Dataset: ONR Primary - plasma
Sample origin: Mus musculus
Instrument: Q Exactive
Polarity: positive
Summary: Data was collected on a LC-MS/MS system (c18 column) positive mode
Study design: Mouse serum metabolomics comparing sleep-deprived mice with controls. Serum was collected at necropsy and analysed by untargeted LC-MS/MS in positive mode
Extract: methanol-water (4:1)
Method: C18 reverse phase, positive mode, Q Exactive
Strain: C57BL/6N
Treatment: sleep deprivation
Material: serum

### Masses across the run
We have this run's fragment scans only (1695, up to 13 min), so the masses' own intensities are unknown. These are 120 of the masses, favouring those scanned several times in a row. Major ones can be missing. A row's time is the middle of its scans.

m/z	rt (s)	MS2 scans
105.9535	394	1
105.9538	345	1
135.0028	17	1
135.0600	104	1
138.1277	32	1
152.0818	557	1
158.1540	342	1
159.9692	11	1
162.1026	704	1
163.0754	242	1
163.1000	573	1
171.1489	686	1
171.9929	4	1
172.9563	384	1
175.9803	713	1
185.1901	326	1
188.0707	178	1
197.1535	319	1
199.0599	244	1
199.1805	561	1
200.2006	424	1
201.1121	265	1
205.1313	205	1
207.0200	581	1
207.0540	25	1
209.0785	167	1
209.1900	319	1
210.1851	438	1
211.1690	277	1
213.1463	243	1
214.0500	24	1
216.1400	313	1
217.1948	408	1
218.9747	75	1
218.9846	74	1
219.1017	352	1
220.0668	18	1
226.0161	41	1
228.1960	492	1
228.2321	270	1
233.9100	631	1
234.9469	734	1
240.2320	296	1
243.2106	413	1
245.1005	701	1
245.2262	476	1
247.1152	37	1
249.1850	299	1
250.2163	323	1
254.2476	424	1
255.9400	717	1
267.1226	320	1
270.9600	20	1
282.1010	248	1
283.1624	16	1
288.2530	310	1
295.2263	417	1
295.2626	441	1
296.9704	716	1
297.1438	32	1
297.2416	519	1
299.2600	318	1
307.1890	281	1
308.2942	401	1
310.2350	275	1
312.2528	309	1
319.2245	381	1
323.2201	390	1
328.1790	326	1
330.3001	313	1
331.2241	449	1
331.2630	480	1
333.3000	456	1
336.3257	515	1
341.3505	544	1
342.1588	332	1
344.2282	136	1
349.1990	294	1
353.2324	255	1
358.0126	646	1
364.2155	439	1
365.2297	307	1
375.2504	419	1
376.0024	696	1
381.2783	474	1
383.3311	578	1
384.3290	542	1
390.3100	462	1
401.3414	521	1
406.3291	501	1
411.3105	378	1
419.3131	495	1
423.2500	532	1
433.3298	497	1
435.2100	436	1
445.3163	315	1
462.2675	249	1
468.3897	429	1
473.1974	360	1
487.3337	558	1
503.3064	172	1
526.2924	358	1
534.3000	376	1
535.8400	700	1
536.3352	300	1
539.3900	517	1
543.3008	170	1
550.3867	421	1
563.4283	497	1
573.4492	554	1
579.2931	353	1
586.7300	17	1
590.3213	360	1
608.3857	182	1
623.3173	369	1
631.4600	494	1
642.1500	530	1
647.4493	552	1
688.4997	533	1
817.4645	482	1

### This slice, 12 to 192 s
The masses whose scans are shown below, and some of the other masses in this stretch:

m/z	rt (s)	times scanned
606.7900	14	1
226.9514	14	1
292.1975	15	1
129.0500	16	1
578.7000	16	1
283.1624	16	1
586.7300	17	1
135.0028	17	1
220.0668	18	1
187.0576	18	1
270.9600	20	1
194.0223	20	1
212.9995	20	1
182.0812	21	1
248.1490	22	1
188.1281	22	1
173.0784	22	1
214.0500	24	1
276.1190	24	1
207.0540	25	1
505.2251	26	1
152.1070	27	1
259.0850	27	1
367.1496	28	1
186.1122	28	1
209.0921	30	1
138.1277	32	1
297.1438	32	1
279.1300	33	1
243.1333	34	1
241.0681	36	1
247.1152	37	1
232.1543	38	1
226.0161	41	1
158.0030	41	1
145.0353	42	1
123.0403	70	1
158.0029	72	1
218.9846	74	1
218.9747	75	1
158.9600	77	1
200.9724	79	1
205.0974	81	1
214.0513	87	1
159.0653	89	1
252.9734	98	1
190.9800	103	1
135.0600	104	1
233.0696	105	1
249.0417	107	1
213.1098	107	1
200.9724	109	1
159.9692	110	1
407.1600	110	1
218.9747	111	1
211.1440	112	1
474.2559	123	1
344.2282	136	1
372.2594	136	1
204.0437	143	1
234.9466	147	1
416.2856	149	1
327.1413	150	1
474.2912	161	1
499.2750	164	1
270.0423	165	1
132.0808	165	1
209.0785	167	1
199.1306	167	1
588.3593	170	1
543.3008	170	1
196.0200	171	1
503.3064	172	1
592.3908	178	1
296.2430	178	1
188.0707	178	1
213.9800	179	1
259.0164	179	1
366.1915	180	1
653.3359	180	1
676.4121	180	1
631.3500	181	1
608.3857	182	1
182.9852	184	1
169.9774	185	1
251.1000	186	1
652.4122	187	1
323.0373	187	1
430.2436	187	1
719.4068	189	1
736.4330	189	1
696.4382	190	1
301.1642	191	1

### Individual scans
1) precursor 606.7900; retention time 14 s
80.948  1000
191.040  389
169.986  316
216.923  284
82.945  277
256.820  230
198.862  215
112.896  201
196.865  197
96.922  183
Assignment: Reads as inorganic or metal-containing ion. Estimated probability 0.65.

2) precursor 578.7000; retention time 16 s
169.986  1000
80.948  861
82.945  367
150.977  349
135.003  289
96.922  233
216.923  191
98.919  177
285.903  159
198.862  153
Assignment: Reads as inorganic or metal-containing ion. Estimated probability 0.80.

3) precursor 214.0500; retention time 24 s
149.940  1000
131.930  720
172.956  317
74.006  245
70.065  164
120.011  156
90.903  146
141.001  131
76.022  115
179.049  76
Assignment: Reads as metal adduct ion. Estimated probability 0.78.

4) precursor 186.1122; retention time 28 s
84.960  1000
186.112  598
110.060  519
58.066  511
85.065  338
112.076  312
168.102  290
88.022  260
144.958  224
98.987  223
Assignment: Ion formula probably C9H16NO3+. Another ion of the same compound would help confirm this.

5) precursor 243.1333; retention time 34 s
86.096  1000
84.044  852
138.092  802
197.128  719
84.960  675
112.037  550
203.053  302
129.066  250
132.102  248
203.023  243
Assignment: Ion C11H19N2O4+, likely [M+H]+ of C11H18N2O4; structure open. Estimated probability 0.71. Likely class: Carboxylic acids and derivatives.
Candidates for C11H18N2O4 [M+H]+, with the chance of each: Pyroglutamylleucine, CC(C)CC(NC(=O)C1CCC(=O)N1)C(=O)O (12%); CC(C)CC1NC(=O)C2(O)CC(O)CN2C1=O (4%); PyroglutamylIsoleucine, CCC(C)C(NC(=O)C1CCC(=O)N1)C(=O)O (3%); something else (81%)
Annotated peaks: 84.044: C4H6NO+; 86.096: C5H12N+; 129.066: C5H9N2O2+; 132.102: C6H14NO2+; 138.092: C8H12NO+; 197.128: C10H17N2O2+ (CH2O2 lost)

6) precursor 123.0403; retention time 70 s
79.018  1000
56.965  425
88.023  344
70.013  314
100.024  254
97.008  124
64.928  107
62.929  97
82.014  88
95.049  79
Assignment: No formula scored well. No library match.

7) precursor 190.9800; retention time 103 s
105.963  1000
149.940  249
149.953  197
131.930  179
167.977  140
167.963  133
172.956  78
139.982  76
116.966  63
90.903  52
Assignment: Reads as inorganic or metal-containing ion. Estimated probability 0.80.

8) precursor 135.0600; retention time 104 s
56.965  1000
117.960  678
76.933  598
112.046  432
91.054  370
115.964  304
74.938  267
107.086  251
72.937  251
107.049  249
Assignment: No formula scored well. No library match.

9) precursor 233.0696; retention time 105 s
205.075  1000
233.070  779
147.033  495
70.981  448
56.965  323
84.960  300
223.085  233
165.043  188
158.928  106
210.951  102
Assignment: Reads as calcium adduct ion (CaC8H17O5+). Estimated probability 0.78.

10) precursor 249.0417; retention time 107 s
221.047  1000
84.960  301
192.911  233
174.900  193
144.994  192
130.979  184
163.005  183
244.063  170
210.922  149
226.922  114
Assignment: Reads as iron adduct ion (FeC9H16NO2Na+). This scan alone may not settle the call. Estimated probability 0.80.

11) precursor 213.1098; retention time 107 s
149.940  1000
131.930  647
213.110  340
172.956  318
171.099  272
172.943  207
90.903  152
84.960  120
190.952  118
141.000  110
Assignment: Losses from the precursor: C2H2O to 171.099. No formula scored well. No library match.

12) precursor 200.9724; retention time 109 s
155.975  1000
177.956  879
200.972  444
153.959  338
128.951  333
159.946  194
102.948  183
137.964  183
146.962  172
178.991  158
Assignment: Reads as inorganic or metal-containing ion. Estimated probability 0.80.

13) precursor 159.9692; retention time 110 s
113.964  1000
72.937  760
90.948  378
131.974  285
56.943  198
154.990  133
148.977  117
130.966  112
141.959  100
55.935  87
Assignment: Reads as inorganic or metal-containing ion. Estimated probability 0.80.

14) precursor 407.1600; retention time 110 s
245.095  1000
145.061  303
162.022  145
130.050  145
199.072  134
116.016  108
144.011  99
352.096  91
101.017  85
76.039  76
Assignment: Ion formula probably C15H27N4O7S+. Estimated probability 0.53.
Annotated peaks: 76.039: C2H6NO2+; 101.017: C3H5N2S+; 116.016: C4H6NOS+; 130.050: C5H8NO3+; 144.011: C5H6NO2S+; 145.061: C5H9N2O3+; 162.022: C5H8NO3S+; 199.072: C8H11N2O4+; 245.095: C10H17N2O3S+

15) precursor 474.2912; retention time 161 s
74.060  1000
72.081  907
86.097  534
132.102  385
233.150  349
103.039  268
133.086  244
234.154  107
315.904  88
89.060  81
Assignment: The ion is C20H44NO11+. This scan alone may not settle the call. Estimated probability 0.96.
Annotated peaks: 89.060: C4H9O2+; 103.039: C4H7O3+; 133.086: C6H13O3+

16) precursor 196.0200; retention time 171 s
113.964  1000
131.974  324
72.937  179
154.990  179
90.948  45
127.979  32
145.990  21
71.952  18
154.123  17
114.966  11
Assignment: Reads as inorganic or metal-containing ion. Estimated probability 0.80.

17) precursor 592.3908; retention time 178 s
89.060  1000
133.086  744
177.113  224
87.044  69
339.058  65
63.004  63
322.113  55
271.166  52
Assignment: Ion C26H58NO13+, likely [M+NH4]+ of C26H54O13; structure open. Estimated probability 0.75.
Candidates for C26H54O13 [M+NH4]+, with the chance of each: CCOCCOCCOCCOCCOCCOCCOCCOCCOCCOCCOCCOCCO (43%); OCCOCCOCCOCCOCCOCCCCOCCOCCOCCOCCOCCOCCO (5%); something else (52%)
Annotated peaks: 87.044: C4H7O2+; 89.060: C4H9O2+; 133.086: C6H13O3+; 177.113: C8H17O4+; 322.113: C12H20NO9+

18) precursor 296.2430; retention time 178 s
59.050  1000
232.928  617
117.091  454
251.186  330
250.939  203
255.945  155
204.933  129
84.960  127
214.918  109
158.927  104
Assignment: Ion C14H34NO5+, likely [M+NH4]+ of C14H30O5; structure open. Estimated probability 0.75.
Candidates for C14H30O5 [M+NH4]+, with the chance of each: CCOCC(C)OCC(C)OCC(C)OCC(C)O (39%); 2-[2-[2-(2-ethoxypropoxy)propoxy]propoxy]propan-1-ol, CCOC(C)COC(C)COC(C)COC(C)CO (23%); something else (38%)
Annotated peaks: 59.050: C3H7O+; 117.091: C6H13O2+; 251.186: C12H27O5+ (C2H7N lost)

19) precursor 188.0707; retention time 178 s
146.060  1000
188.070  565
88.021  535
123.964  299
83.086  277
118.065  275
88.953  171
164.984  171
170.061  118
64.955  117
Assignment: The ion is C11H10NO2+.

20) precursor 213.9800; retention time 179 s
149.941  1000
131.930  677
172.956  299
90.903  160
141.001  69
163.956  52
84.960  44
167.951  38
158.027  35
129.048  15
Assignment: Reads as inorganic or metal-containing ion. Estimated probability 0.80.

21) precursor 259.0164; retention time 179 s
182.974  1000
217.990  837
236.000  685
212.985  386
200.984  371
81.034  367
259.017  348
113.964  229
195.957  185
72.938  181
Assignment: Reads as inorganic or metal-containing ion. Estimated probability 0.80.

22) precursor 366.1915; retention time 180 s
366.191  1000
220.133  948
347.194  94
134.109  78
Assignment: Ion formula probably C19H28NO6+. This scan alone may not settle the call. Estimated probability 0.88.
Annotated peaks: 220.133: C13H18NO2+; 366.191: C19H28NO6+ precursor

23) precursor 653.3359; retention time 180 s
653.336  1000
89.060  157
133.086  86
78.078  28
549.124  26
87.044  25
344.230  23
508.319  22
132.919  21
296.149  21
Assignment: Ion C28H54NaO15+, likely [M+Na]+ of C28H54O15; structure open. Another ion of the same compound would help confirm this. Estimated probability 0.90.
Annotated peaks: 87.044: C4H7O2+; 89.060: C4H9O2+; 133.086: C6H13O3+; 653.336: C28H54NaO15+ precursor

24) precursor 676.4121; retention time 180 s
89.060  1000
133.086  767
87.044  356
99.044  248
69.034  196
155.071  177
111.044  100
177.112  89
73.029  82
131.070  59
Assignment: Ion formula probably C30H62NO15+. Estimated probability 0.59.
Candidates for C30H58O15 [M+NH4]+, with the chance of each: CCOCCOCCOCCOCCOCCOC1COC2C(OCCOCCOCCOCCOCCOCCO)COC12 (in silico) (12%); something else (88%)
Annotated peaks: 69.034: C4H5O+; 73.029: C3H5O2+; 87.044: C4H7O2+; 89.060: C4H9O2+; 99.044: C5H7O2+; 111.044: C6H7O2+; 131.070: C6H11O3+; 133.086: C6H13O3+; 155.071: C8H11O3+; 177.112: C8H17O4+

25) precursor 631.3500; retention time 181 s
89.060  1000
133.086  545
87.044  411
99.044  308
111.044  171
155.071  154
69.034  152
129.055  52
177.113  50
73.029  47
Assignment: Ion C28H55O15+, likely [M+H]+ of C28H54O15; structure open. Estimated probability 0.85.
Candidates for C28H54O15 [M+H]+, with the chance of each: OCCOCCOCCOCCOCCOCCOC1COC2C(OCCOCCOCCOCCOCCO)COC12 (in silico) (17%); something else (83%)
Annotated peaks: 69.034: C4H5O+; 73.029: C3H5O2+; 87.044: C4H7O2+; 89.060: C4H9O2+; 99.044: C5H7O2+; 111.044: C6H7O2+; 129.055: C6H9O3+; 133.086: C6H13O3+; 155.071: C8H11O3+; 177.113: C8H17O4+

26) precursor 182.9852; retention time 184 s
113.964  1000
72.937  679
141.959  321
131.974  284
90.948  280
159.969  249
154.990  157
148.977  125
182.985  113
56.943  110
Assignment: Reads as inorganic or metal-containing ion. Estimated probability 0.80.

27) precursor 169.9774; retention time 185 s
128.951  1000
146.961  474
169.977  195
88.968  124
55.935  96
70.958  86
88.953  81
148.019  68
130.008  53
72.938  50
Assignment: Reads as inorganic or metal-containing ion. Estimated probability 0.80.

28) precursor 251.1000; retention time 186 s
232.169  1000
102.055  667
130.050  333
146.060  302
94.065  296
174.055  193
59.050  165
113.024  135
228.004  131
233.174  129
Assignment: Low-mass fragments fit 130.050 C5H8NO3+, 113.024 C5H5O3+, 102.055 C4H8NO2+, 94.065 C6H8N+, 59.050 C3H7O+. No formula scored well. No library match.

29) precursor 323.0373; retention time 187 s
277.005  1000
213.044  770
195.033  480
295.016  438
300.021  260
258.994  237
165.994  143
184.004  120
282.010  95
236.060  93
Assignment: Reads as calcium adduct ion (CaC12H15N2O4S+). Estimated probability 0.64.

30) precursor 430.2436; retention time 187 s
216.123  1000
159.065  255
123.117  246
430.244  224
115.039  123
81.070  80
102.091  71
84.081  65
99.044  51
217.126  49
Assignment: Likely COC(=O)CCC(=O)OCCN1C(C)(C)CC(OC(=O)CCC(=O)OC)CC1(C)C (C21H35NO8, [M+H]+). Estimated probability 0.78.
Candidates for C21H35NO8 [M+H]+, with the chance of each: COC(=O)CCC(=O)OCCN1C(C)(C)CC(OC(=O)CCC(=O)OC)CC1(C)C (78%); something else (22%)
Annotated peaks: 81.070: C6H9+; 84.081: C5H10N+ tetrahydropyridinium (piperidine type); 99.044: C5H7O2+; 102.091: C5H12NO+; 115.039: C5H7O3+ (piece *C(=O)CCC(=O)OC); 123.117: C9H15+; 159.065: C7H11O4+ (piece *CCOC(=O)CCC(=O)OC); 216.123: C10H18NO4+; 430.244: C21H36NO8+ precursor

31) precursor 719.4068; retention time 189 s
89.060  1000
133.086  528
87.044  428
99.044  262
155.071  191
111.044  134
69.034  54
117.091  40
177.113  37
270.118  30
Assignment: Ion formula probably C32H63O17+. Another ion of the same compound would help confirm this. Estimated probability 0.86.
Annotated peaks: 69.034: C4H5O+; 87.044: C4H7O2+; 89.060: C4H9O2+; 99.044: C5H7O2+; 111.044: C6H7O2+; 133.086: C6H13O3+; 155.071: C8H11O3+

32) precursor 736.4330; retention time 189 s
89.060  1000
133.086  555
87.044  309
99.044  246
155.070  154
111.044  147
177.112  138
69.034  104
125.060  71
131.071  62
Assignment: Ion C32H66NO17+, likely [M+NH4]+ of C32H62O17; structure open. Estimated probability 0.88.
Candidates for C32H62O17 [M+NH4]+, with the chance of each: OCCOCCOCCOCCOCCOCCOCCOC1COC2C(OCCOCCOCCOCCOCCOCCO)COC12 (in silico) (12%); something else (88%)
Annotated peaks: 69.034: C4H5O+; 87.044: C4H7O2+; 89.060: C4H9O2+; 99.044: C5H7O2+; 111.044: C6H7O2+; 125.060: C7H9O2+; 131.071: C6H11O3+; 133.086: C6H13O3+; 155.070: C8H11O3+; 177.112: C8H17O4+

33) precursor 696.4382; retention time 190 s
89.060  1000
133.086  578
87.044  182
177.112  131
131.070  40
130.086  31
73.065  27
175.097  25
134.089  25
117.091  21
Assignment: Likely HO-PEG15-OH, OCCOCCOCCOCCOCCOCCOCCOCCOCCOCCOCCOCCOCCOCCOCCO (C30H62O16, [M+NH4]+). Estimated probability 0.89. Likely class: Organooxygen compounds.
Candidates for C30H62O16 [M+NH4]+, with the chance of each: HO-PEG15-OH, OCCOCCOCCOCCOCCOCCOCCOCCOCCOCCOCCOCCOCCOCCOCCO (89%); something else (11%)
Annotated peaks: 87.044: C4H7O2+; 89.060: C4H9O2+ (piece *CCOCCO); 131.070: C6H11O3+; 133.086: C6H13O3+ (piece *CCOCCOCCO); 177.112: C8H17O4+ (piece *CCOCCOCCOCCO)

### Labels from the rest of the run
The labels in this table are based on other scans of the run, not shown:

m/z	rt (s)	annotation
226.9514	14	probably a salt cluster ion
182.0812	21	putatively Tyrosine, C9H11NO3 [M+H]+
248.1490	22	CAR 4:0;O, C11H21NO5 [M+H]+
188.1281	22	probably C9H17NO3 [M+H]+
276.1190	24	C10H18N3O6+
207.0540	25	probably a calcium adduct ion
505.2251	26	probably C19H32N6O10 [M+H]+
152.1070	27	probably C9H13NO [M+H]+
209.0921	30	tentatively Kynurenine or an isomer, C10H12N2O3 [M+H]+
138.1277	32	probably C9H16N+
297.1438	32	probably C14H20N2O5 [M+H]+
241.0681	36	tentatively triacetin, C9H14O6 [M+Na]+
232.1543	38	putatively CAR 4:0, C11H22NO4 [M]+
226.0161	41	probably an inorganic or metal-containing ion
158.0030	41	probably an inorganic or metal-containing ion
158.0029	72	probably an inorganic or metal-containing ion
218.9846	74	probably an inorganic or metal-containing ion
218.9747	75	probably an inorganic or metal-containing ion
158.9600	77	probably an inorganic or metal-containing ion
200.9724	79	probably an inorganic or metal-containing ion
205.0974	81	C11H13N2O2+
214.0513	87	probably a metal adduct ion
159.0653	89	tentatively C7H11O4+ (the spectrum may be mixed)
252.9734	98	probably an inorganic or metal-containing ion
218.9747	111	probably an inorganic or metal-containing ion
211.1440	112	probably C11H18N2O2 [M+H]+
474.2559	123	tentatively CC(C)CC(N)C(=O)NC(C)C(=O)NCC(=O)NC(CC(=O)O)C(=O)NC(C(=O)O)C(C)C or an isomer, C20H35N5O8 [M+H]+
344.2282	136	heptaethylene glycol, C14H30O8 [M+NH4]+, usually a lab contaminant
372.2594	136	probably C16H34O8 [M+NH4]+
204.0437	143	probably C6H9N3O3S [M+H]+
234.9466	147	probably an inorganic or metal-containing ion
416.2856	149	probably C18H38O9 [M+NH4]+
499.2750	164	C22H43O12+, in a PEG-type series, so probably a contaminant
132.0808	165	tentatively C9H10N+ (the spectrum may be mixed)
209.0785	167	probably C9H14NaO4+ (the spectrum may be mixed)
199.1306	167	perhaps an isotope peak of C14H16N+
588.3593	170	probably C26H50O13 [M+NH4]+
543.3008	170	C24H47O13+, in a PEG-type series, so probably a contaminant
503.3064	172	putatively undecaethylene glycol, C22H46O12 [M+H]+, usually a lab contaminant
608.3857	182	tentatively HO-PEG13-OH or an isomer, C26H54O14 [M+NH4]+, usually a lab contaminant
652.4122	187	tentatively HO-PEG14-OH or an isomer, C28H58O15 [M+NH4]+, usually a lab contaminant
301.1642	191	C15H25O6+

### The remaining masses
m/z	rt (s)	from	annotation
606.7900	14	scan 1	probably an inorganic or metal-containing ion
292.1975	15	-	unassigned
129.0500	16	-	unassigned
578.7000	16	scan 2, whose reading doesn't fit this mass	unassigned
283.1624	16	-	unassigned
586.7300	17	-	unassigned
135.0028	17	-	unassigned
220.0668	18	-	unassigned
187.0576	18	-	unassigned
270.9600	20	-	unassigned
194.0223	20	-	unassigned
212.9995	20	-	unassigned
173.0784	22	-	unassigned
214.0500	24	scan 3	probably a metal adduct ion
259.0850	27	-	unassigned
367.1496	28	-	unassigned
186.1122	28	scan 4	tentatively C9H16NO3+
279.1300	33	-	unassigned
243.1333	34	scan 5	probably C11H18N2O4 [M+H]+
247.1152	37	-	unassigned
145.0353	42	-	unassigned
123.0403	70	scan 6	unassigned
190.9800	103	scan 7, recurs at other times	probably an inorganic or metal-containing ion (perhaps background, or a peak's tail)
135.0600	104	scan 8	unassigned
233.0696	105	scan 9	probably a calcium adduct ion
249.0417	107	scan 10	probably an iron adduct ion
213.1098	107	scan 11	unassigned
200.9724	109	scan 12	probably an inorganic or metal-containing ion
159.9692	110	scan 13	probably an inorganic or metal-containing ion
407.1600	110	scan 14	tentatively C15H27N4O7S+
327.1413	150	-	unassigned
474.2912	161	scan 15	probably C20H44NO11+
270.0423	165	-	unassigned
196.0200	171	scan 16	probably an inorganic or metal-containing ion
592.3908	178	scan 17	probably C26H54O13 [M+NH4]+
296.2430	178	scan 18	probably C14H30O5 [M+NH4]+
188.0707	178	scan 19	probably C11H10NO2+
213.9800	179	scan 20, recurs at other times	probably an inorganic or metal-containing ion (perhaps background, or a peak's tail)
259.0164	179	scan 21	probably an inorganic or metal-containing ion
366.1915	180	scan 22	tentatively C19H28NO6+
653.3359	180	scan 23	probably C28H54O15 [M+Na]+
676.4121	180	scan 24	tentatively C30H62NO15+
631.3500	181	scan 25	probably C28H54O15 [M+H]+
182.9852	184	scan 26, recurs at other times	probably an inorganic or metal-containing ion (perhaps background, or a peak's tail)
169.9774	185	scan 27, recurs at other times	probably an inorganic or metal-containing ion (perhaps background, or a peak's tail)
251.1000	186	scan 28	unassigned
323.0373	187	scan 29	probably a calcium adduct ion
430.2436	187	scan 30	likely COC(=O)CCC(=O)OCCN1C(C)(C)CC(OC(=O)CCC(=O)OC)CC1(C)C, C21H35NO8 [M+H]+, usually a lab contaminant
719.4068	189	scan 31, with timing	probably [M+H]+ of the molecule that gives 736.4330 (C32H62O17), in a PEG-type series, so probably a contaminant
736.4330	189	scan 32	probably C32H62O17 [M+NH4]+, in a PEG-type series, so probably a contaminant
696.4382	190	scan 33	likely HO-PEG15-OH, C30H62O16 [M+NH4]+, usually a lab contaminant

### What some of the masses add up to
- At 189 s, 2 masses probably come from one molecule, C32H62O17, in a PEG-type series, so probably a contaminant: 736.4330 [M+NH4]+ and 719.4068 [M+H]+.